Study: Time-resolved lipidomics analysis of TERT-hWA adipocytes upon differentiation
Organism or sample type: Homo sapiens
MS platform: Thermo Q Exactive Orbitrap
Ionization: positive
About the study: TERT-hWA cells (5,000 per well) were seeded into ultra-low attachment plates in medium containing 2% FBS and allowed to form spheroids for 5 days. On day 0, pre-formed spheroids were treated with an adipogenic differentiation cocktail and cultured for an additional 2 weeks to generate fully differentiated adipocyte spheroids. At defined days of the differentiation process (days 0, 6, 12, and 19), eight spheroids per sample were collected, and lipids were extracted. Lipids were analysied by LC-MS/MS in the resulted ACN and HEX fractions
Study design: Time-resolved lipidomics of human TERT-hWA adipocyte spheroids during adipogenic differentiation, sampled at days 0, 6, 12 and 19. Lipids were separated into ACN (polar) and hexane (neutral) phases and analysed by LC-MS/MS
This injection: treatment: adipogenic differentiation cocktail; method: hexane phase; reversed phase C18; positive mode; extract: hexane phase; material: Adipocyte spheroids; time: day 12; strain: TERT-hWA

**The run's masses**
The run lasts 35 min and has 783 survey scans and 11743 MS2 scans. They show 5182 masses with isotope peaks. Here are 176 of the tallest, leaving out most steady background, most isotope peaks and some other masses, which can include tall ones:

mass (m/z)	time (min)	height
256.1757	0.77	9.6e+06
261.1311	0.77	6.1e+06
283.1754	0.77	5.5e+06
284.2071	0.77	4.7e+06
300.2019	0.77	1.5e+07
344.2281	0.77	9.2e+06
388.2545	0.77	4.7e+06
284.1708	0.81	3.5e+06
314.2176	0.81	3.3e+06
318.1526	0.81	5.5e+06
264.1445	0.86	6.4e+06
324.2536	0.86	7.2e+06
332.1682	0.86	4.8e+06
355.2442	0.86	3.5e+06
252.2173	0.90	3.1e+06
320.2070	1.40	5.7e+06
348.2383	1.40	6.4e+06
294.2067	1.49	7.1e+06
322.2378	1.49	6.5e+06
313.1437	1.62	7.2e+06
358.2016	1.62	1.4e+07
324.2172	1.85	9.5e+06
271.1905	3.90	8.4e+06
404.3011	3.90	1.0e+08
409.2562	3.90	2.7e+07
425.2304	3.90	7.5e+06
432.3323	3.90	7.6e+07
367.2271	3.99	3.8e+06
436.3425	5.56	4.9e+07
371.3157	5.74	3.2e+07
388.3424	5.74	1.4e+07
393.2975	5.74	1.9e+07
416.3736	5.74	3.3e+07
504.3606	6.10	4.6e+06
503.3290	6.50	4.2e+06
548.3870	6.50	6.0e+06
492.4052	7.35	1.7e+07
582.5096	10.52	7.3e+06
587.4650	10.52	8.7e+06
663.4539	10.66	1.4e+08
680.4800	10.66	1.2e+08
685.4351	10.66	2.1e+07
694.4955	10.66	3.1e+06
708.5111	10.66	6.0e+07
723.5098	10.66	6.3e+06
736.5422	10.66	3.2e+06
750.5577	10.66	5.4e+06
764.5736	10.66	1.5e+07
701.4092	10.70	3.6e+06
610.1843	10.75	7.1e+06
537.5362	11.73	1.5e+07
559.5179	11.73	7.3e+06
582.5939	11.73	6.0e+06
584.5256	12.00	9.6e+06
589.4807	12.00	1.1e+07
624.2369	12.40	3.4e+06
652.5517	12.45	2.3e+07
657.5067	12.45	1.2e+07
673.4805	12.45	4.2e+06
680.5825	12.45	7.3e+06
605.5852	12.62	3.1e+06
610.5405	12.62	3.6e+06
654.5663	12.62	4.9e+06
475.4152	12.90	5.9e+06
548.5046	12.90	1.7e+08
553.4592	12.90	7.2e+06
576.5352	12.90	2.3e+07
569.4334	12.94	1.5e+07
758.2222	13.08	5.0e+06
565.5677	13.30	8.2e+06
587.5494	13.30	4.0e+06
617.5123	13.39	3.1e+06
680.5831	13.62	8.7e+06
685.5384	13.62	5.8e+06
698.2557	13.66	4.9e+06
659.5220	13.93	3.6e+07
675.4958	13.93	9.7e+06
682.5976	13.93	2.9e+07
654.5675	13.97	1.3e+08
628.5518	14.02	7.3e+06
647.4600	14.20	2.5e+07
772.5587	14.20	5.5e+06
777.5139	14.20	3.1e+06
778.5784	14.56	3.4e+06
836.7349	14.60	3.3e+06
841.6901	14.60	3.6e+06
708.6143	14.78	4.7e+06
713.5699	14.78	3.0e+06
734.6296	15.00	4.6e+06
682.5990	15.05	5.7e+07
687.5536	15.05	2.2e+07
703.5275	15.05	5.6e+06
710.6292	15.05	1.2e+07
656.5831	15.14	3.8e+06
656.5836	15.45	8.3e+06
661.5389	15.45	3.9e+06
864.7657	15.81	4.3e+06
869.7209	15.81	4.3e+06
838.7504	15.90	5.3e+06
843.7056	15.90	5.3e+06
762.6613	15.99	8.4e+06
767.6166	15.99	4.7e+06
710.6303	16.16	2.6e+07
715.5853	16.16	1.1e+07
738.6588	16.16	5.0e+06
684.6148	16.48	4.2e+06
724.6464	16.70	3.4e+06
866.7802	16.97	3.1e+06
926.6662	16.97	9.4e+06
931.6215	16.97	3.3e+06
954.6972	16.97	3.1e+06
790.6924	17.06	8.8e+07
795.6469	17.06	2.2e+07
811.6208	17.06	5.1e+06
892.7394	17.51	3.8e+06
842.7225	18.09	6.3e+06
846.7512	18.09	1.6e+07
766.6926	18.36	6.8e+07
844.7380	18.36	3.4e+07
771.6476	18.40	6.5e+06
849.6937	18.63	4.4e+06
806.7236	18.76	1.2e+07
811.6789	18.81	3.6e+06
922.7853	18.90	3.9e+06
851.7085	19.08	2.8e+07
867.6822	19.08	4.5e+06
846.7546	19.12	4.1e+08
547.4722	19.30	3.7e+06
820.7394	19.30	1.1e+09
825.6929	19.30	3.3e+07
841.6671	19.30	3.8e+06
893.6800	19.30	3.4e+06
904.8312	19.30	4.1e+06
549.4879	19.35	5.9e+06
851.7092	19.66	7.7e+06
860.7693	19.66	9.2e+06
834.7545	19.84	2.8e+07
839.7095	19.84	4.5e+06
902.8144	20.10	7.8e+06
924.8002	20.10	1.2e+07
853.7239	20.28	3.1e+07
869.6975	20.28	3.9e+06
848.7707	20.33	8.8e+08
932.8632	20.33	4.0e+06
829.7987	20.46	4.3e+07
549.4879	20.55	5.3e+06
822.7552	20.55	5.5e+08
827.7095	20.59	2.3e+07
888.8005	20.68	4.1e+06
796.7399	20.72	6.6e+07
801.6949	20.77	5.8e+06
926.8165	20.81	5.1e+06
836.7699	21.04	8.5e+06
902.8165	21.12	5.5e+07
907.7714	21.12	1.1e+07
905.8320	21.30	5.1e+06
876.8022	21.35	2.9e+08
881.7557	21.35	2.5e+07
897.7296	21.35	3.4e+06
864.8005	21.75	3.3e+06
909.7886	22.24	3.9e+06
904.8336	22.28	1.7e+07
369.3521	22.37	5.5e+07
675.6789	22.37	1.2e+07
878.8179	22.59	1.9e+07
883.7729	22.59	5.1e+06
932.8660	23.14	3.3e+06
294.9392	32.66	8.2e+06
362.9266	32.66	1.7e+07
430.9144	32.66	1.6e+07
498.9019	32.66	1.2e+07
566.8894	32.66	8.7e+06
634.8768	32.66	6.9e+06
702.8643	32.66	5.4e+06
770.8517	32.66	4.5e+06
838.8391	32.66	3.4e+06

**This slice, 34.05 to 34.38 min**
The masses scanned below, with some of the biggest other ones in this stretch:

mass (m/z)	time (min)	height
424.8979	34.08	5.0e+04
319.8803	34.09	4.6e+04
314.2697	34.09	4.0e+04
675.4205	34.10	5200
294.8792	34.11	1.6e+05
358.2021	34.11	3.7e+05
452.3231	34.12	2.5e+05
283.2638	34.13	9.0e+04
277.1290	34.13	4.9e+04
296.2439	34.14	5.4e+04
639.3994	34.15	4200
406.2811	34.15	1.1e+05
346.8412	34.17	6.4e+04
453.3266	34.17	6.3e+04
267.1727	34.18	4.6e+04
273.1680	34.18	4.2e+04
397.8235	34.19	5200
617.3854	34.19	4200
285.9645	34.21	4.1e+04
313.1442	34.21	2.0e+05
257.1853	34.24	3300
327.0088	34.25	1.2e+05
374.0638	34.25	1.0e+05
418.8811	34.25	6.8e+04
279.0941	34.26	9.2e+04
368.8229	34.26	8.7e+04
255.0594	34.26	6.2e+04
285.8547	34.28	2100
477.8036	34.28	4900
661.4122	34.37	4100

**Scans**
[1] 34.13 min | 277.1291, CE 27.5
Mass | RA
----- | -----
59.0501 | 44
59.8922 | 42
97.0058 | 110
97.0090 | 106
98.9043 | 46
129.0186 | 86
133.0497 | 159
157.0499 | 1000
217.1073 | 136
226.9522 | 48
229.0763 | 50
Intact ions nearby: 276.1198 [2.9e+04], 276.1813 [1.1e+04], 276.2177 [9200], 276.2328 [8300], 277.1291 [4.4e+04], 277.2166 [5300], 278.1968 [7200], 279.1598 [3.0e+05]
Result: Likely Triethyl citrate, CCOC(=O)CC(O)(CC(=O)OCC)C(=O)OCC (C12H20O7, [M+H]+).
Peak assignments:
- m/z 59.0501 C3H7O+
- m/z 129.0186 C5H5O4+
- m/z 133.0497 C5H9O4+
- m/z 157.0499 C7H9O4+
- m/z 217.1073 C10H17O5+
Chance of each structure for C12H20O7 [M+H]+:
- Triethyl citrate, CCOC(=O)CC(O)(CC(=O)OCC)C(=O)OCC 84%
- something else 16%

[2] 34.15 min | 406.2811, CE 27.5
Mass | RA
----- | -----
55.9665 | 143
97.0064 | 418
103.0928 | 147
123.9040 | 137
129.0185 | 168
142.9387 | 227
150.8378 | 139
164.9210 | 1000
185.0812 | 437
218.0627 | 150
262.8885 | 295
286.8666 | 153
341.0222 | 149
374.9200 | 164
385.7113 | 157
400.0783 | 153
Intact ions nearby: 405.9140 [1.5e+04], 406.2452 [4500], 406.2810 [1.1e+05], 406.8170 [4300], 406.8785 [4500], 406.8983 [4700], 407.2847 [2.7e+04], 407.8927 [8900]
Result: Ion formula probably C20H40NO7+. The call may need more than this one scan. Much of the strong signal is not assigned to this ion.

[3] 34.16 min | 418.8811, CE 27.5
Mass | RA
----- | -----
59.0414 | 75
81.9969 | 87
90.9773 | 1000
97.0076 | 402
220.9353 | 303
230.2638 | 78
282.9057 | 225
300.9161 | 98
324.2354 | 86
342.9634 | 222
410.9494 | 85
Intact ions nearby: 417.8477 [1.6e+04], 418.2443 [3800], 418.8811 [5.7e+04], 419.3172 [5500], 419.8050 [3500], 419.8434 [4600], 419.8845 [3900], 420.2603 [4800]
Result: Reads as inorganic or metal-containing ion.

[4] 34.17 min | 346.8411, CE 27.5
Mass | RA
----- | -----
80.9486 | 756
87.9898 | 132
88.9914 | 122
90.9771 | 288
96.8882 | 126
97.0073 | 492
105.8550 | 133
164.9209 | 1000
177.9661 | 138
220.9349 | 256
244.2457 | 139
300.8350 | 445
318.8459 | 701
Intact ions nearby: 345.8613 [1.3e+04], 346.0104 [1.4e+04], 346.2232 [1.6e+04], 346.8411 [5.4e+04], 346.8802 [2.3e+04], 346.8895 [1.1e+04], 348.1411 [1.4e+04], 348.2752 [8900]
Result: Reads as inorganic or metal-containing ion.

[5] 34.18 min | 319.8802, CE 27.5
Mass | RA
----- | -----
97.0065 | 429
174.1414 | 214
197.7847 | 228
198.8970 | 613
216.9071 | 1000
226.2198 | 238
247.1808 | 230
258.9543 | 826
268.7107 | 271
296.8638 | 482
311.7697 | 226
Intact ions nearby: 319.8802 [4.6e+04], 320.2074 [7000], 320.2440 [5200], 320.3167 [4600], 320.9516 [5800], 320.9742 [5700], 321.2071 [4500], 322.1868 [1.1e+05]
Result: Reads as inorganic or metal-containing ion.

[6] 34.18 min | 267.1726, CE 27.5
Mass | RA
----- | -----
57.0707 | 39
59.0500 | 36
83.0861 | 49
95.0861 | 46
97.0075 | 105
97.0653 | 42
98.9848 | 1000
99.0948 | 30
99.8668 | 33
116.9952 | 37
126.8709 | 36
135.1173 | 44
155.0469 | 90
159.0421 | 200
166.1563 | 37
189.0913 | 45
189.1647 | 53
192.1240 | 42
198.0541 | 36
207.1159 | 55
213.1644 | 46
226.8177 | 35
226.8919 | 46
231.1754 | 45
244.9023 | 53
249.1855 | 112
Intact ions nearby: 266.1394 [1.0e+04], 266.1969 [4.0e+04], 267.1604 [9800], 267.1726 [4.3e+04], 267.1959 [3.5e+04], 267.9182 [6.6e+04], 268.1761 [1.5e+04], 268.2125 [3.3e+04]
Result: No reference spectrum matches. No formula scored well. The spectrum may be mixed.

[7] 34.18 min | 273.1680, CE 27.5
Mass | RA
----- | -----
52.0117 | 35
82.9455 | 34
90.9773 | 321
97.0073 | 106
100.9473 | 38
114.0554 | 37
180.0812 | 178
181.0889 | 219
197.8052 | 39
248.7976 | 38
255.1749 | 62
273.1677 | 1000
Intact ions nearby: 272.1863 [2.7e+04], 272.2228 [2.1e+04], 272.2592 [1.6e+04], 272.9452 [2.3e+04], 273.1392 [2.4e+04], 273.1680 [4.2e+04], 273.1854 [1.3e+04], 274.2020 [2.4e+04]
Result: The ion is C12H26NaO5+. This ion alone may not settle the call. The spectrum may be mixed.

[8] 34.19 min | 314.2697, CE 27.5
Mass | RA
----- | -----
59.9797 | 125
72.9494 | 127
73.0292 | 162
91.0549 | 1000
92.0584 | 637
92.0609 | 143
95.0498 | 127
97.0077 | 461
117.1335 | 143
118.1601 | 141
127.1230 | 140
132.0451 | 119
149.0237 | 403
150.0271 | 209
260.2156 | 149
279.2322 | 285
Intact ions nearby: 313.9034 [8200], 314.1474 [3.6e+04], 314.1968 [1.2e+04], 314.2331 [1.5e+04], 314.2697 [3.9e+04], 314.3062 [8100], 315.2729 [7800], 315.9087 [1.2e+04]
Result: A weak lead: FA 18:2;O, C18H32O3, [M+NH4]+. The spectrum may be mixed.

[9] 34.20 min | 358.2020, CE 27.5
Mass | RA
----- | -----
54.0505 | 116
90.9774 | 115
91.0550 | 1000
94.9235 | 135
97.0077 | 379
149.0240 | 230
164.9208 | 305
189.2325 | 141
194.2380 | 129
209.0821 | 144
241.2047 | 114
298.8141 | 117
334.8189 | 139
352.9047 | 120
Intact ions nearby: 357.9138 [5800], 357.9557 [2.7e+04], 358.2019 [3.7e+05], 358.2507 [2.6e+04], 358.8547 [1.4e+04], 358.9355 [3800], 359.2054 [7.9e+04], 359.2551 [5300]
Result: Ion formula probably C21H28NO4+. Much of the strong signal is not assigned to this ion.

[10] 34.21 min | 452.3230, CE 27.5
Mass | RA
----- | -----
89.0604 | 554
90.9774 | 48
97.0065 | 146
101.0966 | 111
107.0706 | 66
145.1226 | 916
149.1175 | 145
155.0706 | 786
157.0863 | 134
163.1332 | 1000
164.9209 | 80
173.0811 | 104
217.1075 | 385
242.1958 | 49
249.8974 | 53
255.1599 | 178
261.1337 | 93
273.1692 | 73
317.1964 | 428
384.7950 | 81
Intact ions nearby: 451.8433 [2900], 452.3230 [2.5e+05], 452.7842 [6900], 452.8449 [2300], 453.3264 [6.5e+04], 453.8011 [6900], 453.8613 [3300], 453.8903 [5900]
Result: Tentatively Bis[2-(2-butoxyethoxy)ethyl] hexandioate, CCCCOCCOCCOC(=O)CCCCC(=O)OCCOCCOCCCC (C22H42O8, [M+NH4]+).
Peak assignments:
- m/z 89.0604 C4H9O2+
- m/z 101.0966 C6H13O+
- m/z 107.0706 C4H11O3+
- m/z 145.1226 C8H17O2+
- m/z 149.1175 C7H17O3+
- m/z 155.0706 C8H11O3+
- m/z 157.0863 C8H13O3+
- m/z 163.1332 C8H19O3+
- m/z 173.0811 C8H13O4+
- m/z 217.1075 C10H17O5+
Chance of each structure for C22H42O8 [M+NH4]+:
- Bis[2-(2-butoxyethoxy)ethyl] hexandioate, CCCCOCCOCCOC(=O)CCCCC(=O)OCCOCCOCCCC 69%
- something else 31%

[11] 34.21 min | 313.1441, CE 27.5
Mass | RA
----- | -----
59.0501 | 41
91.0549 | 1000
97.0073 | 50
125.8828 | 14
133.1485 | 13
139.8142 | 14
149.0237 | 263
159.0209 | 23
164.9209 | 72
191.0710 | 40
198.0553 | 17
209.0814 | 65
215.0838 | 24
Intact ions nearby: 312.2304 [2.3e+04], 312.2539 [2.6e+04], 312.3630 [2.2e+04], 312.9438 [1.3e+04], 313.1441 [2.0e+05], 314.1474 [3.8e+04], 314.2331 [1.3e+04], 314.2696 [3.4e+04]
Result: Likely Benzyl butyl phthalate, CCCCOC(=O)c1ccccc1C(=O)OCc1ccccc1 or a close isomer (C19H20O4, [M+H]+). Class: Benzene and substituted derivatives.
Peak assignments:
- m/z 59.0501 C3H7O+
- m/z 91.0549 C7H7+
- m/z 149.0237 C8H5O3+
- m/z 191.0710 C11H11O3+
- m/z 209.0814 C11H13O4+

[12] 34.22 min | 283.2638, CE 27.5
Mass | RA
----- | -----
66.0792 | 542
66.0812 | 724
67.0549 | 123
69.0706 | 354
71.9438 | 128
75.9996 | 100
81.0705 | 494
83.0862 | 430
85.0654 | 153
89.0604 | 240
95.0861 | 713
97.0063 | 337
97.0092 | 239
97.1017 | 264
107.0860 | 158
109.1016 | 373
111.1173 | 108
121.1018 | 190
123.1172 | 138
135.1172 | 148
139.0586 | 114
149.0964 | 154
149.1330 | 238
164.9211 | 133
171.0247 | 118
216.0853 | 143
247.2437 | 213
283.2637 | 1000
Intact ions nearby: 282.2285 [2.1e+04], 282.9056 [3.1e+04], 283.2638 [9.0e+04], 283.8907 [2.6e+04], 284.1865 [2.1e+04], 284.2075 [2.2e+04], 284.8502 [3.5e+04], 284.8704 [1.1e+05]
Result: C18H35O2+; most likely C18H34O2 as [M+H]+. No structure assigned.
Peak assignments:
- m/z 67.0549 C5H7+
- m/z 69.0706 C5H9+
- m/z 81.0705 C6H9+
- m/z 83.0862 C6H11+
- m/z 85.0654 C5H9O+
- m/z 95.0861 C7H11+
- m/z 97.1017 C7H13+
- m/z 107.0860 C8H11+
- m/z 109.1016 C8H13+
- m/z 111.1173 C8H15+
- m/z 121.1018 C9H13+
- m/z 123.1172 C9H15+
- m/z 135.1172 C10H15+
- m/z 149.1330 C11H17+
- m/z 247.2437 C18H31+
- m/z 283.2637 C18H35O2+ (precursor)

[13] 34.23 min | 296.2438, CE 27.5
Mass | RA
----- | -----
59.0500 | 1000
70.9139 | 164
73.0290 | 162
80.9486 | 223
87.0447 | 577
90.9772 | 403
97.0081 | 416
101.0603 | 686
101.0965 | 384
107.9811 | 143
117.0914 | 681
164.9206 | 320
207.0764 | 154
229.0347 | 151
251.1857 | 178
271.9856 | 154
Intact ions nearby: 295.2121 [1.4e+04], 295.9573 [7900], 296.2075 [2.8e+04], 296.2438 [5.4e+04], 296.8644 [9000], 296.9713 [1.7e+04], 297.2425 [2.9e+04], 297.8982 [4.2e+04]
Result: Ion formula probably C14H34NO5+. The call may need more than this one scan. The spectrum may be mixed.
Peak assignments:
- m/z 59.0500 C3H7O+
- m/z 73.0290 C3H5O2+
- m/z 87.0447 C4H7O2+
- m/z 101.0603 C5H9O2+
- m/z 101.0965 C6H13O+
- m/z 117.0914 C6H13O2+
- m/z 251.1857 C12H27O5+

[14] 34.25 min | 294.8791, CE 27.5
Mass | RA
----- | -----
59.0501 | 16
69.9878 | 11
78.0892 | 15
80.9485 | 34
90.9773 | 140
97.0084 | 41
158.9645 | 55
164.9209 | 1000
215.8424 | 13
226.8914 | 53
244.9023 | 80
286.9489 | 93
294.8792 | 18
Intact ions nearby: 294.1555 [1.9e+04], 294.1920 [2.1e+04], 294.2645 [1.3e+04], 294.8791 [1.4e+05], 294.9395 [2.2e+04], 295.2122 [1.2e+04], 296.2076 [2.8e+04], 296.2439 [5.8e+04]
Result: Reads as inorganic or metal-containing ion.

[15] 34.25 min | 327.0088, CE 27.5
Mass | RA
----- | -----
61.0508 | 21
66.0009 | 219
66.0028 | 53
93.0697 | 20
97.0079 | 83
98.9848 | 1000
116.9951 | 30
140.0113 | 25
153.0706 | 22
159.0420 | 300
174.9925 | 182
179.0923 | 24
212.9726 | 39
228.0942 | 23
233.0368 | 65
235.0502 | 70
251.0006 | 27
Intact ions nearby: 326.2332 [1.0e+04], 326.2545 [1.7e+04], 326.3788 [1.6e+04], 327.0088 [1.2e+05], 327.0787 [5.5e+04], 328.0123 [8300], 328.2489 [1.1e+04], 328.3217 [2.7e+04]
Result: Ion formula probably C9H19Cl3O4P+.

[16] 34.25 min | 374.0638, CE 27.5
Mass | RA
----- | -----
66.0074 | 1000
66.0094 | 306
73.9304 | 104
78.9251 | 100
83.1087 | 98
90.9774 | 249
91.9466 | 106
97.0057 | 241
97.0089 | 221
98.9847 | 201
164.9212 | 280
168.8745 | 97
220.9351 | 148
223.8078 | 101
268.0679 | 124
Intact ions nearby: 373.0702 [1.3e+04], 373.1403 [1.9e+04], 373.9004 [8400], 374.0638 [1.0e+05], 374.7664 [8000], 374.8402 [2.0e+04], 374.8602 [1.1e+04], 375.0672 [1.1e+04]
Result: Reads as inorganic or metal-containing ion. A better scan would help confirm this.

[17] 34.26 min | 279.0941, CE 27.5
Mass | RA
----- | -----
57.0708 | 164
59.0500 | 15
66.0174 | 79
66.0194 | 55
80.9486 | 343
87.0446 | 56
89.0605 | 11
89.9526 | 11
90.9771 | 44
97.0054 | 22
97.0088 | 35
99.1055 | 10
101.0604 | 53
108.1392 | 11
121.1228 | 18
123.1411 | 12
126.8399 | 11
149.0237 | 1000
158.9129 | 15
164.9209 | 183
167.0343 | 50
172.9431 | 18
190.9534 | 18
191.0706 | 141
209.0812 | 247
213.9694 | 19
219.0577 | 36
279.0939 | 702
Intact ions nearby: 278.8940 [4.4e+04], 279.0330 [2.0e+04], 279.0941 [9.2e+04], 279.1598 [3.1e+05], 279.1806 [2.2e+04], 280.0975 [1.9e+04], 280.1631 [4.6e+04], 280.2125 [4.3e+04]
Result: Ion formula probably C18H16OP+. Much of the strong signal is not assigned to this ion. The spectrum may be mixed.

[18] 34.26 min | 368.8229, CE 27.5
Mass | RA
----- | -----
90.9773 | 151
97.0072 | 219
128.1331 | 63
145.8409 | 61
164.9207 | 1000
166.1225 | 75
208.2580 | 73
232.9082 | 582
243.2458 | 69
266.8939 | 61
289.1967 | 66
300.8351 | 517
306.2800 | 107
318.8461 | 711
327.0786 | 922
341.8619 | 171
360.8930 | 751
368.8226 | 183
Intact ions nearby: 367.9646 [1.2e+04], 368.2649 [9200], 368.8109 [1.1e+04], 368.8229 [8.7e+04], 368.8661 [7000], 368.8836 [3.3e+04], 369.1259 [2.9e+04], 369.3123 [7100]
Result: Reads as inorganic or metal-containing ion. The spectrum may be mixed.

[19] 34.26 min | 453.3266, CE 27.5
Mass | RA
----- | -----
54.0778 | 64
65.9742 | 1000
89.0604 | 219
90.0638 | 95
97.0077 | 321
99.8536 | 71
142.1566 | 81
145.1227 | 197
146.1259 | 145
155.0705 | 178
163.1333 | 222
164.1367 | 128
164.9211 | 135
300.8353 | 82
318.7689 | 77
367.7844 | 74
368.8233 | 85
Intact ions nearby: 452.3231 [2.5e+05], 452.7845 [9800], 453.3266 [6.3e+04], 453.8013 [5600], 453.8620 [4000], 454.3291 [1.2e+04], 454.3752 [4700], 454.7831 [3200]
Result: The ion is C22H46NO8+. What was isolated is the M+1 isotope of that ion.

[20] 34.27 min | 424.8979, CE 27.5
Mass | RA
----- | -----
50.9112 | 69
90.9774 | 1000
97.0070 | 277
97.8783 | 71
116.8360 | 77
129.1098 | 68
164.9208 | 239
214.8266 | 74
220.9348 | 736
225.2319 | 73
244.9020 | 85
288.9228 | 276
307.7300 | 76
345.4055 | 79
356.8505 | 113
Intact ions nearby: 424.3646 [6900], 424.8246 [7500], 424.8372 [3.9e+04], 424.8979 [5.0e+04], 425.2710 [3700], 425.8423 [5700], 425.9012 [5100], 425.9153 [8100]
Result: Reads as inorganic or metal-containing ion. A better scan would help confirm this. The spectrum may be mixed.

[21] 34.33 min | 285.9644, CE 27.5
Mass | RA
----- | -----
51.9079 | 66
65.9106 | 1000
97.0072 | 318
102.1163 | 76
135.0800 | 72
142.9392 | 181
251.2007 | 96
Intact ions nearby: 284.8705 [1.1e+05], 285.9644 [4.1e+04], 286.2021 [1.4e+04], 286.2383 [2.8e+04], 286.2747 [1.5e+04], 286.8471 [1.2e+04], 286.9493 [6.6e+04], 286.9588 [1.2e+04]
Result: Reads as inorganic or metal-containing ion. A better scan would help confirm this. The spectrum may be mixed.

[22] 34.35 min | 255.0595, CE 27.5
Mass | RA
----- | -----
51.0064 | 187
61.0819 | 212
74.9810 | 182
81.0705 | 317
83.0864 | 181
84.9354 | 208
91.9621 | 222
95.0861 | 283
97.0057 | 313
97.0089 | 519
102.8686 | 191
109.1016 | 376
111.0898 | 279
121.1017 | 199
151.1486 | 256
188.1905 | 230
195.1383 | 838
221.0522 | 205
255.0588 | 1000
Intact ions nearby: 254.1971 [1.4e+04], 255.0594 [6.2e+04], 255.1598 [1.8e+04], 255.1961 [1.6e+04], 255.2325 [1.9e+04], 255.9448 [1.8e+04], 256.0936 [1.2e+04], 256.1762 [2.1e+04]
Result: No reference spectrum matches. No formula scored well. The spectrum may be mixed.

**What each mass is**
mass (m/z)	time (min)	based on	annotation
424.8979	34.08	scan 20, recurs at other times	probably an inorganic or metal-containing ion (perhaps background, or a peak's tail)
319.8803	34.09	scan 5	probably an inorganic or metal-containing ion
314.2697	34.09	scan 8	tentatively FA 18:2;O, C18H32O3 [M+NH4]+ (the spectrum may be mixed)
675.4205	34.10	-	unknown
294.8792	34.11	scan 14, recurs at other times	probably an inorganic or metal-containing ion (perhaps background, or a peak's tail)
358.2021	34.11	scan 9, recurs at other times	tentatively C21H28NO4+ (the spectrum may be mixed) (perhaps background, or a peak's tail)
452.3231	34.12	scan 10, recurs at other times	tentatively Bis[2-(2-butoxyethoxy)ethyl] hexandioate, C22H42O8 [M+NH4]+, usually a lab contaminant (perhaps background, or a peak's tail)
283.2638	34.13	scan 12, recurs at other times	probably C18H34O2 [M+H]+ (perhaps background, or a peak's tail)
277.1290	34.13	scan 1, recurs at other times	likely Triethyl citrate, C12H20O7 [M+H]+, usually a lab contaminant (perhaps background, or a peak's tail)
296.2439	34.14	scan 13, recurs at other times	tentatively C14H34NO5+ (the spectrum may be mixed) (perhaps background, or a peak's tail)
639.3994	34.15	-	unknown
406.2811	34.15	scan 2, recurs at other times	tentatively C20H40NO7+ (the spectrum may be mixed) (perhaps background, or a peak's tail)
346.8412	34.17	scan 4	probably an inorganic or metal-containing ion
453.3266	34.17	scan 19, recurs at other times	perhaps an isotope peak of C22H46NO8+ (perhaps background, or a peak's tail)
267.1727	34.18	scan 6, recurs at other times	unknown (perhaps background, or a peak's tail)
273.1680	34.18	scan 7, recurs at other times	probably C12H26NaO5+ (the spectrum may be mixed) (perhaps background, or a peak's tail)
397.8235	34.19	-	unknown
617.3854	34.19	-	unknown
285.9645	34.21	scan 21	probably an inorganic or metal-containing ion
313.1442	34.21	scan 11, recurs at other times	likely Benzyl butyl phthalate or an isomer, C19H20O4 [M+H]+, usually a lab contaminant (perhaps background, or a peak's tail)
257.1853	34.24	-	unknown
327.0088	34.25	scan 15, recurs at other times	tentatively C9H19Cl3O4P+ (perhaps background, or a peak's tail)
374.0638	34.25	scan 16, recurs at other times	probably an inorganic or metal-containing ion (perhaps background, or a peak's tail)
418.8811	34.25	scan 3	probably an inorganic or metal-containing ion
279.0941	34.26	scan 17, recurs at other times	tentatively C18H16OP+ (the spectrum may be mixed) (perhaps background, or a peak's tail)
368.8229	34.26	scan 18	probably an inorganic or metal-containing ion
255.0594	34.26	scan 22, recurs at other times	unknown (perhaps background, or a peak's tail)
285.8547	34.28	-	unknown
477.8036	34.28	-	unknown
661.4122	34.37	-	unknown